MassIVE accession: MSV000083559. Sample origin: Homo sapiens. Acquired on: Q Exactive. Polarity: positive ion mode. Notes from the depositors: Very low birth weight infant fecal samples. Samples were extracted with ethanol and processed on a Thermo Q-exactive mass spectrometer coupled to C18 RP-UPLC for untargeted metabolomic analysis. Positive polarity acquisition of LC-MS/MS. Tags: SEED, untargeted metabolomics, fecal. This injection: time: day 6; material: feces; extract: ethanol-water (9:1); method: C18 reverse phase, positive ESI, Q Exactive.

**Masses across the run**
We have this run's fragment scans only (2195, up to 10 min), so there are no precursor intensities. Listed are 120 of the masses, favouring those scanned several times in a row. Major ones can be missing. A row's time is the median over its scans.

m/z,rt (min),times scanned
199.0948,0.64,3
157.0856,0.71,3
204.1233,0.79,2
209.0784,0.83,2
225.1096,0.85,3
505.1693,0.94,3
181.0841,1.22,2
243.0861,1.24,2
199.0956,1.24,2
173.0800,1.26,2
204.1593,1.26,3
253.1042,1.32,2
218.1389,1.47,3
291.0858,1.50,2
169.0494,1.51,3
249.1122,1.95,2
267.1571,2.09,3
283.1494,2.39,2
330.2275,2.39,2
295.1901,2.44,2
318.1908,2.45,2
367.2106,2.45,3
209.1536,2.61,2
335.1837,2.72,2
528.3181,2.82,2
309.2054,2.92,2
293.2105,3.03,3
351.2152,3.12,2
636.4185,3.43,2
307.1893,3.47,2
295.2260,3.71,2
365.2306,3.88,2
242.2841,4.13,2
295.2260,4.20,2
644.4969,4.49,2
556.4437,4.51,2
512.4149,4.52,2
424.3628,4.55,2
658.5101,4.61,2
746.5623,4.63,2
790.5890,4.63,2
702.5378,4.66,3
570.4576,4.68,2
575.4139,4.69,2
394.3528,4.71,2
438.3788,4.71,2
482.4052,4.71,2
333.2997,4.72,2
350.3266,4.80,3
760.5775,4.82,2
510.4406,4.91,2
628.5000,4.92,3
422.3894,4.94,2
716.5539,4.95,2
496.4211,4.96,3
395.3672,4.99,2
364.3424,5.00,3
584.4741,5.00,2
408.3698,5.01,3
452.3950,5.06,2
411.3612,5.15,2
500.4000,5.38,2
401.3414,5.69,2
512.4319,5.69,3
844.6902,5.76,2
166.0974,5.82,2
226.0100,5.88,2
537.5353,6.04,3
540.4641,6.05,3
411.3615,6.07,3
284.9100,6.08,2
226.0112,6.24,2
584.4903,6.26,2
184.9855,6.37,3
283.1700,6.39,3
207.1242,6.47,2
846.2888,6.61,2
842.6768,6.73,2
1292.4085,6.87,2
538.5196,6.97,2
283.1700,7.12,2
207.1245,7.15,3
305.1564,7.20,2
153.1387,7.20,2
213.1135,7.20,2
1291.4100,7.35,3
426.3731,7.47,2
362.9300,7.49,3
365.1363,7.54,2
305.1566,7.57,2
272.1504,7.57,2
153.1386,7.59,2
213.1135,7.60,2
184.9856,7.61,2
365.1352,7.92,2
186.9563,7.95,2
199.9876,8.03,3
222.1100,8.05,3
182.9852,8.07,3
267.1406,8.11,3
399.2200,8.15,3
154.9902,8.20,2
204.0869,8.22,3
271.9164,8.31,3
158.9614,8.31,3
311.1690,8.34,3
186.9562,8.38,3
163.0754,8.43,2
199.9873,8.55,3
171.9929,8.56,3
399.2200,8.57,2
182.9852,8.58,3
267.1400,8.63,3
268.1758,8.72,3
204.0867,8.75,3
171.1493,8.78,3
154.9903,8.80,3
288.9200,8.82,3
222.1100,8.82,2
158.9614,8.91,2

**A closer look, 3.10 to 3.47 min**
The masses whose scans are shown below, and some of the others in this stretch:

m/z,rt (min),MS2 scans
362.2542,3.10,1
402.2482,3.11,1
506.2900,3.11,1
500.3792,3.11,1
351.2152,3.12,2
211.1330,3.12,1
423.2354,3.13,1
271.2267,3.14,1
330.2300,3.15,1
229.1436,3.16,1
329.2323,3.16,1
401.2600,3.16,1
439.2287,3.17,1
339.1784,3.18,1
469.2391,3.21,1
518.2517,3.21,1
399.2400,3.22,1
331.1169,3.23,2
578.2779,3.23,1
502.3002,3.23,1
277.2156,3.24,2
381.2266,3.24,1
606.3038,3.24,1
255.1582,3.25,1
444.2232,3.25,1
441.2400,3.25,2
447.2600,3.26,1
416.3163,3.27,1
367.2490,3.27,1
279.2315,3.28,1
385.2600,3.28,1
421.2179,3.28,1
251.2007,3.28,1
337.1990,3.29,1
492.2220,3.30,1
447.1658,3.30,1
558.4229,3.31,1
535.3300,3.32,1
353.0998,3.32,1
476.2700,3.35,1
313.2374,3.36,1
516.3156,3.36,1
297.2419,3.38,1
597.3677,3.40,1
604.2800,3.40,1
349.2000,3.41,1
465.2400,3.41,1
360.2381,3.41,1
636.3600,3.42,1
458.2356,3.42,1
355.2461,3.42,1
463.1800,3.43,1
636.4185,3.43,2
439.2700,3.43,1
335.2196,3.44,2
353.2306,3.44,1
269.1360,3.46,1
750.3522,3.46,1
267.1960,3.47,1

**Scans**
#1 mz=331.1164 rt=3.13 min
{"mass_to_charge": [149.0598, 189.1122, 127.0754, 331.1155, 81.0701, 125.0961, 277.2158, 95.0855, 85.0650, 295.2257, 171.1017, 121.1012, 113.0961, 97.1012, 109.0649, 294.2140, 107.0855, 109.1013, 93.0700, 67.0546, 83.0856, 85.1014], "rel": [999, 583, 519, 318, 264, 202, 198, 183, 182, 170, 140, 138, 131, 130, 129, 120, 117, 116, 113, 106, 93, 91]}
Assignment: Ion C18H19O6+, likely [M+H]+ of C18H18O6; structure open. A better scan would help confirm this. Confidence 0.70.
Fragment ions: 67.0546 = C5H7+; 81.0701 = C6H9+; 83.0856 = C6H11+; 85.0650 = C5H9O+; 85.1014 = C6H13+; 93.0700 = C7H9+; 95.0855 = C7H11+; 97.1012 = C7H13+; 107.0855 = C8H11+; 109.0649 = C7H9O+; 109.1013 = C8H13+; 113.0961 = C7H13O+; 121.1012 = C9H13+; 125.0961 = C8H13O+; 127.0754 = C7H11O2+; 149.0598 = C9H9O2+; 331.1155 = C18H19O6+ precursor

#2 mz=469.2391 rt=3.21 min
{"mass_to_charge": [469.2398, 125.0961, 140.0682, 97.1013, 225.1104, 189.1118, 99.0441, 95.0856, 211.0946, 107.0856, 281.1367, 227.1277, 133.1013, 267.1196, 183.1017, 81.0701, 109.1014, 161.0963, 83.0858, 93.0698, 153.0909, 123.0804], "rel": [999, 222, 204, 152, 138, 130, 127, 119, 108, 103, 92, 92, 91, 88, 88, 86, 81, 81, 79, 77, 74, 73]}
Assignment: Best ion formula, uncertain: C22H38NaO9+. Confidence 0.65.
Fragment ions: 81.0701 = C6H9+; 83.0858 = C6H11+; 93.0698 = C7H9+; 95.0856 = C7H11+; 97.1013 = C7H13+; 99.0441 = C5H7O2+; 107.0856 = C8H11+; 109.1014 = C8H13+; 123.0804 = C8H11O+; 125.0961 = C8H13O+; 133.1013 = C10H13+; 153.0909 = C9H13O2+; 161.0963 = C11H13O+; 183.1017 = C10H15O3+; 189.1118 = C9H17O4+; 211.0946 = C9H16NaO4+; 225.1104 = C10H18NaO4+; 227.1277 = C12H19O4+; 267.1196 = C12H20NaO5+; 469.2398 = C22H38NaO9+ precursor

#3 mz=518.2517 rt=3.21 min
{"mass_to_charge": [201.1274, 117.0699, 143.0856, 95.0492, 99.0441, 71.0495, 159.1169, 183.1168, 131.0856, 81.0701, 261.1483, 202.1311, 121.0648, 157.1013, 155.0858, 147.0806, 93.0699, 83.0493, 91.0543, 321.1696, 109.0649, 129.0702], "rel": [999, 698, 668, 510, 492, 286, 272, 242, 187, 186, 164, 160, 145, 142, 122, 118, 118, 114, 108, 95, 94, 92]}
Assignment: By mass alone: 159.1169 C12H15+, 157.1013 C12H13+, 155.0858 C12H11+, 143.0856 C11H11+, 131.0856 C10H11+, 129.0702 C10H9+, 117.0699 C9H9+, 93.0699 C7H9+, 91.0543 C7H7+, 81.0701 C6H9+.

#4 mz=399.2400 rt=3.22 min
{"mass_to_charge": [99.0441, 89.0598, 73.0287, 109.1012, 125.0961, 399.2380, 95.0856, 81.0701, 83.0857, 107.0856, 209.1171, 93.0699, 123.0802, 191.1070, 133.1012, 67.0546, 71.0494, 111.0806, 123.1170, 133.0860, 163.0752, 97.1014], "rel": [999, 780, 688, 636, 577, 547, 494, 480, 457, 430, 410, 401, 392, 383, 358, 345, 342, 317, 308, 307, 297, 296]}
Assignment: Best ion formula, uncertain: C21H35O7+. A better scan would help confirm this. Confidence 0.70.
Fragment ions: 67.0546 = C5H7+; 71.0494 = C4H7O+; 73.0287 = C3H5O2+; 81.0701 = C6H9+; 83.0857 = C6H11+; 89.0598 = C4H9O2+; 93.0699 = C7H9+; 95.0856 = C7H11+; 97.1014 = C7H13+; 99.0441 = C5H7O2+; 107.0856 = C8H11+; 109.1012 = C8H13+; 111.0806 = C7H11O+; 123.0802 = C8H11O+; 123.1170 = C9H15+; 125.0961 = C8H13O+; 133.0860 = C6H13O3+; 133.1012 = C10H13+; 163.0752 = C10H11O2+; 191.1070 = C12H15O2+; 209.1171 = C12H17O3+; 399.2380 = C21H35O7+ precursor

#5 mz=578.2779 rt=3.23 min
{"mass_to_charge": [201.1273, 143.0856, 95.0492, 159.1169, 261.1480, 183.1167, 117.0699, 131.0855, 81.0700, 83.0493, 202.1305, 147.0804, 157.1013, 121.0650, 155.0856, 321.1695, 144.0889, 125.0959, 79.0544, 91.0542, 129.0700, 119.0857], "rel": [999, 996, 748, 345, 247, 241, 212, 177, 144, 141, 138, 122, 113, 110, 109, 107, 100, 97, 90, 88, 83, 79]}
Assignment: Ion C26H44NO13+, likely [M+NH4]+ of C26H40O13; structure open. Confidence 0.88.
Fragment ions: 79.0544 = C6H7+; 81.0700 = C6H9+; 83.0493 = C5H7O+; 91.0542 = C7H7+; 95.0492 = C6H7O+; 117.0699 = C9H9+; 119.0857 = C9H11+; 121.0650 = C8H9O+; 125.0959 = C8H13O+; 129.0700 = C10H9+; 131.0855 = C10H11+; 143.0856 = C11H11+; 147.0804 = C10H11O+; 155.0856 = C12H11+; 157.1013 = C12H13+; 159.1169 = C12H15+; 183.1167 = C14H15+; 201.1273 = C14H17O+; 261.1480 = C16H21O3+; 321.1695 = C18H25O5+

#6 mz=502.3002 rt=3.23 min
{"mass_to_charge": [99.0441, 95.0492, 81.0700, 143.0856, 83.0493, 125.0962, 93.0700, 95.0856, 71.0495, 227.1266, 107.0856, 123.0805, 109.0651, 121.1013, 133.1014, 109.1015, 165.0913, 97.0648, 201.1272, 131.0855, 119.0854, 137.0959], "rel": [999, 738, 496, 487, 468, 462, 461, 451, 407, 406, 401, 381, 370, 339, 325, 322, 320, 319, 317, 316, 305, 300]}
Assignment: Ranked ion formulas (unconfirmed): C25H44NO9+, score 0.42. By mass alone: 143.0856 C11H11+, 133.1014 C10H13+, 131.0855 C10H11+, 121.1013 C9H13+, 119.0854 C9H11+, 109.1015 C8H13+, 107.0856 C8H11+, 95.0856 C7H11+, 93.0700 C7H9+, 81.0700 C6H9+.

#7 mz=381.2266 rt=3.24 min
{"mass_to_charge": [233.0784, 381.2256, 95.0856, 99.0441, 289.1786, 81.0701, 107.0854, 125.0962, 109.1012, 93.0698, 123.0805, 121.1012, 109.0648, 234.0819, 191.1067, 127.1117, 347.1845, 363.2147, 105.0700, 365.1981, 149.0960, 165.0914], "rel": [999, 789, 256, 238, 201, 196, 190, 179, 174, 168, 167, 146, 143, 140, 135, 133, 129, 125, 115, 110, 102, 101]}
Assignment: The ion is C21H33O6+. A better scan would help confirm this. Confidence 0.97.
Fragment ions: 81.0701 = C6H9+; 93.0698 = C7H9+; 95.0856 = C7H11+; 99.0441 = C5H7O2+; 105.0700 = C8H9+; 107.0854 = C8H11+; 109.0648 = C7H9O+; 109.1012 = C8H13+; 121.1012 = C9H13+; 123.0805 = C8H11O+; 125.0962 = C8H13O+; 127.1117 = C8H15O+; 149.0960 = C10H13O+; 165.0914 = C10H13O2+; 191.1067 = C12H15O2+; 289.1786 = C18H25O3+ loss of C3H8O3; 347.1845 = C20H27O5+; 363.2147 = C21H31O5+ loss of H2O; 365.1981 = C20H29O6+ loss of CH4; 381.2256 = C21H33O6+ precursor

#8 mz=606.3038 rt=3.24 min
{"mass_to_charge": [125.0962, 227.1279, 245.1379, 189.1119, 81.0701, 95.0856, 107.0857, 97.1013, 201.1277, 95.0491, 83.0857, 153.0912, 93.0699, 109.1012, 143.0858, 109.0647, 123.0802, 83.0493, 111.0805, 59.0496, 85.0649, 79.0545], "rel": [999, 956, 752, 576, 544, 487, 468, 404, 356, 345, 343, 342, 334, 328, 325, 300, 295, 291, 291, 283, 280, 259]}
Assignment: Ranked ion formulas (unconfirmed): C28H49NO11P+, score 0.18. By mass alone: 143.0858 C11H11+, 109.1012 C8H13+, 107.0857 C8H11+, 97.1013 C7H13+, 95.0856 C7H11+, 93.0699 C7H9+, 83.0857 C6H11+, 81.0701 C6H9+, 79.0545 C6H7+, 59.0496 C3H7O+.

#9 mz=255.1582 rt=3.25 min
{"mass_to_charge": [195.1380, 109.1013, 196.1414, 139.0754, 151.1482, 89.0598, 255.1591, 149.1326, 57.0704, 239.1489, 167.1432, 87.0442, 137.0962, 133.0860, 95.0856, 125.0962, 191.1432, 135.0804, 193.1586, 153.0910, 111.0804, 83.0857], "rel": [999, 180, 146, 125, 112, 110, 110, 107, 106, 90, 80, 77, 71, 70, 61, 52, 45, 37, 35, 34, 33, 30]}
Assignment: Ion C14H23O4+, likely [M+H]+ of C14H22O4; structure open. Confidence 0.89.
Fragment ions: 57.0704 = C4H9+; 87.0442 = C4H7O2+; 95.0856 = C7H11+; 109.1013 = C8H13+; 125.0962 = C8H13O+; 137.0962 = C9H13O+; 139.0754 = C8H11O2+; 149.1326 = C11H17+; 151.1482 = C11H19+; 167.1432 = C11H19O+ loss of C3H4O3; 191.1432 = C13H19O+ loss of CH2O2 + H2O; 195.1380 = C12H19O2+ loss of C2H4O2; 255.1591 = C14H23O4+ precursor

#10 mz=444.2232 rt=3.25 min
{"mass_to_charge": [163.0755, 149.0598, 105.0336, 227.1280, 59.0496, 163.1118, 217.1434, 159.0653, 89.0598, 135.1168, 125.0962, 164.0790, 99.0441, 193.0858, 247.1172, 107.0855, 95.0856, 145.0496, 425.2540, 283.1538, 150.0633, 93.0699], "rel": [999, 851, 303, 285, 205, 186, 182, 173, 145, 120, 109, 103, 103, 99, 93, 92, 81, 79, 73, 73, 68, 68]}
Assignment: Ion C21H34NO9+, likely [M+NH4]+ of C21H30O9; structure open. A better scan would help confirm this. Confidence 0.78.
Fragment ions: 59.0496 = C3H7O+; 89.0598 = C4H9O2+; 93.0699 = C7H9+; 95.0856 = C7H11+; 99.0441 = C5H7O2+; 105.0336 = C7H5O+; 107.0855 = C8H11+; 125.0962 = C8H13O+; 135.1168 = C10H15+; 145.0496 = C6H9O4+; 149.0598 = C9H9O2+; 159.0653 = C7H11O4+; 163.0755 = C10H11O2+; 163.1118 = C11H15O+; 193.0858 = C11H13O3+; 217.1434 = C11H21O4+; 227.1280 = C12H19O4+; 247.1172 = C11H19O6+; 283.1538 = C15H23O5+

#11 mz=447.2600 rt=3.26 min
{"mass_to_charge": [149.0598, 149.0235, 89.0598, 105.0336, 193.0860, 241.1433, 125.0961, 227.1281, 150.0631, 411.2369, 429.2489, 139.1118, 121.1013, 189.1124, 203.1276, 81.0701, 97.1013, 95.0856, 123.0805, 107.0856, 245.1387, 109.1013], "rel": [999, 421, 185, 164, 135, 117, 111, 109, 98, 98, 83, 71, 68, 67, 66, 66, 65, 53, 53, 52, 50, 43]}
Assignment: Best ion formula, uncertain: C22H39O9+. This ion alone may not settle the call. Confidence 0.53.
Fragment ions: 81.0701 = C6H9+; 89.0598 = C4H9O2+; 95.0856 = C7H11+; 97.1013 = C7H13+; 105.0336 = C7H5O+; 107.0856 = C8H11+; 109.1013 = C8H13+; 121.1013 = C9H13+; 123.0805 = C8H11O+; 125.0961 = C8H13O+; 139.1118 = C9H15O+; 149.0235 = C8H5O3+; 149.0598 = C9H9O2+; 189.1124 = C9H17O4+; 193.0860 = C11H13O3+; 203.1276 = C10H19O4+; 227.1281 = C12H19O4+; 241.1433 = C13H21O4+; 245.1387 = C12H21O5+; 411.2369 = C22H35O7+ loss of 2 H2O; 429.2489 = C22H37O8+ loss of H2O

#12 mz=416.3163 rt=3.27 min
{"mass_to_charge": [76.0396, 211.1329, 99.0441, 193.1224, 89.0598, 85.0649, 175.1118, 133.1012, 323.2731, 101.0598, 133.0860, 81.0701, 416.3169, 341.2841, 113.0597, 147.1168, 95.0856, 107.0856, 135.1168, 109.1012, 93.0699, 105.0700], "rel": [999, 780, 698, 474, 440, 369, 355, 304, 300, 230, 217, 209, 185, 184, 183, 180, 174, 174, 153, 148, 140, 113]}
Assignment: Likely Glycolithocholic acid, CC(CCC(=O)NCC(=O)O)C1CCC2C3CCC4CC(O)CCC4(C)C3CCC12C or a close isomer (C26H43NO4, [M+H-H2O]+). Confidence 0.75. Likely class: Steroids and steroid derivatives.
Fragment ions: 76.0396 = C2H6NO2+; 81.0701 = C6H9+; 85.0649 = C5H9O+; 93.0699 = C7H9+; 95.0856 = C7H11+; 99.0441 = C5H7O2+; 101.0598 = C5H9O2+; 105.0700 = C8H9+; 107.0856 = C8H11+; 109.1012 = C8H13+; 113.0597 = C6H9O2+; 133.1012 = C10H13+; 135.1168 = C10H15+; 147.1168 = C11H15+; 175.1118 = C12H15O+; 193.1224 = C12H17O2+; 211.1329 = C12H19O3+; 323.2731 = C24H35+ loss of C2H7NO3; 341.2841 = C24H37O+ loss of C2H5NO2; 416.3169 = C26H42NO3+ precursor

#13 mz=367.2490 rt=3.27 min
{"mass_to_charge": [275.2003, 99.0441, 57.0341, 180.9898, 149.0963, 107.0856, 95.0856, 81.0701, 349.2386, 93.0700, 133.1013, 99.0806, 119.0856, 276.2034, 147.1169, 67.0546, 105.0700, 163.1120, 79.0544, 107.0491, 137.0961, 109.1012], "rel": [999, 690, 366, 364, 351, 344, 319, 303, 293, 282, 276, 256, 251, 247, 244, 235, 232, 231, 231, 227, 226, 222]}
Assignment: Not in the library, but it fragments like MG 18:3 offset by +13.9793 = +O -H2. Formula C21H34O5, [M+H]+. The link is tentative.
Fragment ions: 57.0341 = C3H5O+; 67.0546 = C5H7+; 79.0544 = C6H7+; 81.0701 = C6H9+; 93.0700 = C7H9+; 95.0856 = C7H11+; 99.0441 = C5H7O2+; 99.0806 = C6H11O+; 105.0700 = C8H9+; 107.0491 = C7H7O+; 107.0856 = C8H11+; 109.1012 = C8H13+; 119.0856 = C9H11+; 133.1013 = C10H13+; 137.0961 = C9H13O+; 147.1169 = C11H15+; 149.0963 = C10H13O+; 163.1120 = C11H15O+; 275.2003 = C18H27O2+ loss of C3H8O3

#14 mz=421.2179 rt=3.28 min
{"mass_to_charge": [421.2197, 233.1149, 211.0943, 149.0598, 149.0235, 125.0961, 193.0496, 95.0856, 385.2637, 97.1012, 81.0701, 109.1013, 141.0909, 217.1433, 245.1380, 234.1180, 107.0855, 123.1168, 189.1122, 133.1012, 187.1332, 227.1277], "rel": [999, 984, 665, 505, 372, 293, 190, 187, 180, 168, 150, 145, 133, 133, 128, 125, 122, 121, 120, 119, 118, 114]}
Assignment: By mass alone: 133.1012 C10H13+, 123.1168 C9H15+, 109.1013 C8H13+, 107.0855 C8H11+, 97.1012 C7H13+, 95.0856 C7H11+, 81.0701 C6H9+.

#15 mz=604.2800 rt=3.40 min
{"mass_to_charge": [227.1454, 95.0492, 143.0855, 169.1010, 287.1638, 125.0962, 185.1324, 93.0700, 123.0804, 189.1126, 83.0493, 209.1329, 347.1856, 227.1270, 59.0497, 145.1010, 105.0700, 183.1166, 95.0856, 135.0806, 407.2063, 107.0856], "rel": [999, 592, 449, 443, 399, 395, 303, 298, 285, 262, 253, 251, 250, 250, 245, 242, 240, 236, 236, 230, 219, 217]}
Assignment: Ranked ion formulas (unconfirmed): C28H46NO11S+, score 0.09. By mass alone: 169.1010 C13H13+, 145.1010 C11H13+, 143.0855 C11H11+, 107.0856 C8H11+, 105.0700 C8H9+, 95.0856 C7H11+, 93.0700 C7H9+, 59.0497 C3H7O+.

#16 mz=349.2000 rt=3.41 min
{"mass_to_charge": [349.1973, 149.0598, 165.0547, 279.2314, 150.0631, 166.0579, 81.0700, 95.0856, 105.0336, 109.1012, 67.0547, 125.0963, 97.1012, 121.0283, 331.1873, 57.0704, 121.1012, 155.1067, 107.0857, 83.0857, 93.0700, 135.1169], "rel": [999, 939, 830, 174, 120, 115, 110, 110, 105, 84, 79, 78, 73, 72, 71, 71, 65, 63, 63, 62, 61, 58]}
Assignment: By mass alone: 135.1169 C10H15+, 121.1012 C9H13+, 109.1012 C8H13+, 107.0857 C8H11+, 97.1012 C7H13+, 95.0856 C7H11+, 93.0700 C7H9+, 83.0857 C6H11+, 81.0700 C6H9+, 67.0547 C5H7+, 57.0704 C4H9+.

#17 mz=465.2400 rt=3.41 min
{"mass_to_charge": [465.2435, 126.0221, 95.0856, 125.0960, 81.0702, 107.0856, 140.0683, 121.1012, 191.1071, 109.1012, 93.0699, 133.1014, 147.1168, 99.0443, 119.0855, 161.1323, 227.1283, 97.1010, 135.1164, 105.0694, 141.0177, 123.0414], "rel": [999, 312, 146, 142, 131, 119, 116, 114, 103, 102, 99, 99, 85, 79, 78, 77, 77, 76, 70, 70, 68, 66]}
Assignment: By mass alone: 161.1323 C12H17+, 147.1168 C11H15+, 135.1164 C10H15+, 133.1014 C10H13+, 121.1012 C9H13+, 119.0855 C9H11+, 109.1012 C8H13+, 107.0856 C8H11+, 105.0694 C8H9+, 97.1010 C7H13+, 95.0856 C7H11+, 93.0699 C7H9+, 81.0702 C6H9+.

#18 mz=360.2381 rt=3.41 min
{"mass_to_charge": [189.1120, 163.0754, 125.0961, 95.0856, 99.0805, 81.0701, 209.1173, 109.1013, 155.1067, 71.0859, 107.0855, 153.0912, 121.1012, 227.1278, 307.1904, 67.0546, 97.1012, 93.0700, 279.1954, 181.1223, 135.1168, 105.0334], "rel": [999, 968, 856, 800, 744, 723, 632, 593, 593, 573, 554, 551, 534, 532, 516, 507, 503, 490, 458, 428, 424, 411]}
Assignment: A weak lead: FA 18:3;O4, C18H30O6, [M+NH4]+. Confidence 0.57.
Fragment ions: 67.0546 = C5H7+; 71.0859 = C5H11+; 81.0701 = C6H9+; 93.0700 = C7H9+; 95.0856 = C7H11+; 97.1012 = C7H13+; 99.0805 = C6H11O+; 105.0334 = C7H5O+; 107.0855 = C8H11+; 109.1013 = C8H13+; 121.1012 = C9H13+; 125.0961 = C8H13O+; 135.1168 = C10H15+; 153.0912 = C9H13O2+; 155.1067 = C9H15O2+; 163.0754 = C10H11O2+; 181.1223 = C11H17O2+; 189.1120 = C9H17O4+; 227.1278 = C12H19O4+; 279.1954 = C17H27O3+; 307.1904 = C18H27O4+ loss of 2 H2O + NH3

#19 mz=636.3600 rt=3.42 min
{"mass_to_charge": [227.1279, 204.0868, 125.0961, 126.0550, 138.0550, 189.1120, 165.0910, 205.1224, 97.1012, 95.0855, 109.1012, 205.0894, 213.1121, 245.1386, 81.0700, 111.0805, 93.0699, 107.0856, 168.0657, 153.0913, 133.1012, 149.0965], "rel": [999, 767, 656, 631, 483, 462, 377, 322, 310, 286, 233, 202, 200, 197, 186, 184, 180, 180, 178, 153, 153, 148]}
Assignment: Best ion formula, uncertain: C30H54NO13+. A better scan would help confirm this. Confidence 0.84.
Fragment ions: 81.0700 = C6H9+; 93.0699 = C7H9+; 95.0855 = C7H11+; 97.1012 = C7H13+; 107.0856 = C8H11+; 109.1012 = C8H13+; 111.0805 = C7H11O+; 125.0961 = C8H13O+; 133.1012 = C10H13+; 149.0965 = C10H13O+; 153.0913 = C9H13O2+; 165.0910 = C10H13O2+; 168.0657 = C8H10NO3+; 189.1120 = C9H17O4+; 204.0868 = C8H14NO5+; 205.1224 = C13H17O2+; 213.1121 = C11H17O4+; 227.1279 = C12H19O4+; 245.1386 = C12H21O5+

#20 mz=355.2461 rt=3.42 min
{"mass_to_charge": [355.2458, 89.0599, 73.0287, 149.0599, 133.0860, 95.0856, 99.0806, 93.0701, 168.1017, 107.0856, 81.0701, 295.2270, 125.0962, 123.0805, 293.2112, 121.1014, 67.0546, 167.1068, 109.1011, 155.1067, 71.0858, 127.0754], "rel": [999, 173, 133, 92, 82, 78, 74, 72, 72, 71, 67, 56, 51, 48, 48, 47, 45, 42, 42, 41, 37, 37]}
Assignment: Best ion formula, uncertain: C20H35O5+. A better scan would help confirm this. Confidence 0.69.
Fragment ions: 67.0546 = C5H7+; 71.0858 = C5H11+; 73.0287 = C3H5O2+; 81.0701 = C6H9+; 93.0701 = C7H9+; 95.0856 = C7H11+; 99.0806 = C6H11O+; 107.0856 = C8H11+; 109.1011 = C8H13+; 121.1014 = C9H13+; 123.0805 = C8H11O+; 125.0962 = C8H13O+; 127.0754 = C7H11O2+; 149.0599 = C9H9O2+; 155.1067 = C9H15O2+; 167.1068 = C10H15O2+; 293.2112 = C18H29O3+ loss of C2H6O2; 295.2270 = C18H31O3+ loss of C2H4O2; 355.2458 = C20H35O5+ precursor

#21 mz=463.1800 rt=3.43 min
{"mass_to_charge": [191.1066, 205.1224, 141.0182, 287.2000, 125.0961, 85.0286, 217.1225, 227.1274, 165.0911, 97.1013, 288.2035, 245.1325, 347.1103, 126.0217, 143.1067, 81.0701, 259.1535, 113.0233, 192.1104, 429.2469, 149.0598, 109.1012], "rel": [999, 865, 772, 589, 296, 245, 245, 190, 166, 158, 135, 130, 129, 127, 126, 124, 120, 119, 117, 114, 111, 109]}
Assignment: Ranked ion formulas (unconfirmed): C20H31O12+, score 0.70. If right, neutral C20H30O12, [M+H]+. If C20H31O12+: fragments: 347.1103 C18H19O7+, 259.1535 C13H23O5+, 245.1325 C19H17+, 227.1274 C12H19O4+, 217.1225 C14H17O2+, 205.1224 C13H17O2+, 191.1066 C12H15O2+, 165.0911 C10H13O2+, 149.0598 C9H9O2+, 143.1067 C8H15O2+, 141.0182 C6H5O4+, 125.0961 C8H13O+, 113.0233 C5H5O3+, 109.1012 C8H13+, 97.1013 C7H13+, 85.0286 C4H5O2+, 81.0701 C6H9+.

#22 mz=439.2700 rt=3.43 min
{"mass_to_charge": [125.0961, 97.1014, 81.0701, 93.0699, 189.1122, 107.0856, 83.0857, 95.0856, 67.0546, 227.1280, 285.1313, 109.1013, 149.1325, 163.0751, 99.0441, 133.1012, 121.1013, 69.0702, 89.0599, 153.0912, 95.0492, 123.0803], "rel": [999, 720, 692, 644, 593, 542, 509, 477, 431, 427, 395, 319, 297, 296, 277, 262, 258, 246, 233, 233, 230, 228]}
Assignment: Ranked ion formulas (unconfirmed): C24H39O7+, score 0.50. If right, neutral C24H38O7, [M+H]+. If C24H39O7+: assigned product ions: 285.1313 C14H21O6+, 227.1280 C12H19O4+, 189.1122 C9H17O4+, 163.0751 C10H11O2+, 153.0912 C9H13O2+, 149.1325 C11H17+, 133.1012 C10H13+, 125.0961 C8H13O+, 123.0803 C8H11O+, 121.1013 C9H13+, 109.1013 C8H13+, 107.0856 C8H11+, 99.0441 C5H7O2+, 97.1014 C7H13+, 95.0856 C7H11+, 95.0492 C6H7O+, 93.0699 C7H9+, 83.0857 C6H11+, 81.0701 C6H9+, 69.0702 C5H9+, 67.0546 C5H7+.

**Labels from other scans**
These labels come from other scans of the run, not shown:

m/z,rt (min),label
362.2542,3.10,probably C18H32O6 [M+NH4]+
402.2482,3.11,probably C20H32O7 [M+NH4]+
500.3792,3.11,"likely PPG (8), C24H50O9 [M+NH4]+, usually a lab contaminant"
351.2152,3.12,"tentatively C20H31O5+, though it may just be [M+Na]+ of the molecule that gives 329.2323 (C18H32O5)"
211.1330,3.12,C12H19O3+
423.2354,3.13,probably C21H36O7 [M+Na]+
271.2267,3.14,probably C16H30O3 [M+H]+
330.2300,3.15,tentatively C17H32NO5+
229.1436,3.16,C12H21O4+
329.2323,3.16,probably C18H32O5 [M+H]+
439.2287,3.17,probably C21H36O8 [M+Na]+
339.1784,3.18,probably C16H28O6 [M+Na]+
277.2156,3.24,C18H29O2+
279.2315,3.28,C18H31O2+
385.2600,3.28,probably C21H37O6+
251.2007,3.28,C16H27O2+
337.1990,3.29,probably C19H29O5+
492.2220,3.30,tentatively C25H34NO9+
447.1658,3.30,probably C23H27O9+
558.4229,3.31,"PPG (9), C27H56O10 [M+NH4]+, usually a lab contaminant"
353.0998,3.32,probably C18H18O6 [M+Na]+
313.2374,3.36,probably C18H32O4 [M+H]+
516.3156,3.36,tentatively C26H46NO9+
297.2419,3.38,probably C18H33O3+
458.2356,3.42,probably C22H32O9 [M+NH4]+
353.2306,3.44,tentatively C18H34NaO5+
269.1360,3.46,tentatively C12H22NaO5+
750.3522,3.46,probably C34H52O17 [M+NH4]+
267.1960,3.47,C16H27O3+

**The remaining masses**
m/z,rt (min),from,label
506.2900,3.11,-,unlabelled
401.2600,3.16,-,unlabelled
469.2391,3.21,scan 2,tentatively C22H38NaO9+
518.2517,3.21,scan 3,unlabelled
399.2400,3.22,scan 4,tentatively C21H35O7+
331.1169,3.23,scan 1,probably C18H18O6 [M+H]+
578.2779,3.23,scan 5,probably C26H40O13 [M+NH4]+
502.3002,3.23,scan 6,unlabelled
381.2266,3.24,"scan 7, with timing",probably [M+H-2H2O]+ of the molecule that gives 439.2287 (C21H36O8)
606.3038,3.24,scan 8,unlabelled
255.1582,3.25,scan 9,probably C14H22O4 [M+H]+
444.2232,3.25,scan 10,probably C21H30O9 [M+NH4]+
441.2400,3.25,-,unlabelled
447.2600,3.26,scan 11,tentatively C22H39O9+
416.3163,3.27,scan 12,"likely Glycolithocholic acid or an isomer, C26H43NO4 [M+H-H2O]+"
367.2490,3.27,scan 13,probably C21H34O5 [M+H]+
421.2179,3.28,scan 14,unlabelled
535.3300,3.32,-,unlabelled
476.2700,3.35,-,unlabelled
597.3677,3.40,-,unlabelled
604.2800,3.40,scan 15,unlabelled
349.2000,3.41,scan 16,unlabelled
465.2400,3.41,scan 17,unlabelled
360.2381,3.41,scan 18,"tentatively FA 18:3;O4, C18H30O6 [M+NH4]+"
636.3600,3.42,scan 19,tentatively C30H54NO13+
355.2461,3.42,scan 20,tentatively C20H35O5+
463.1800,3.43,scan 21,unlabelled
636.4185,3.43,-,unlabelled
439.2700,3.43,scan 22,unlabelled
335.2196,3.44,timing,probably [M+Na]+ of the molecule that gives 313.2374 (C18H32O4)

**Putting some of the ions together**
- At 3.17 min, 2 masses probably come from one molecule, C21H36O8: 439.2287 [M+Na]+ and 381.2266 [M+H-2H2O]+.
- At 3.36 min, 2 masses probably come from one molecule, C18H32O4: 313.2374 [M+H]+ and 335.2196 [M+Na]+.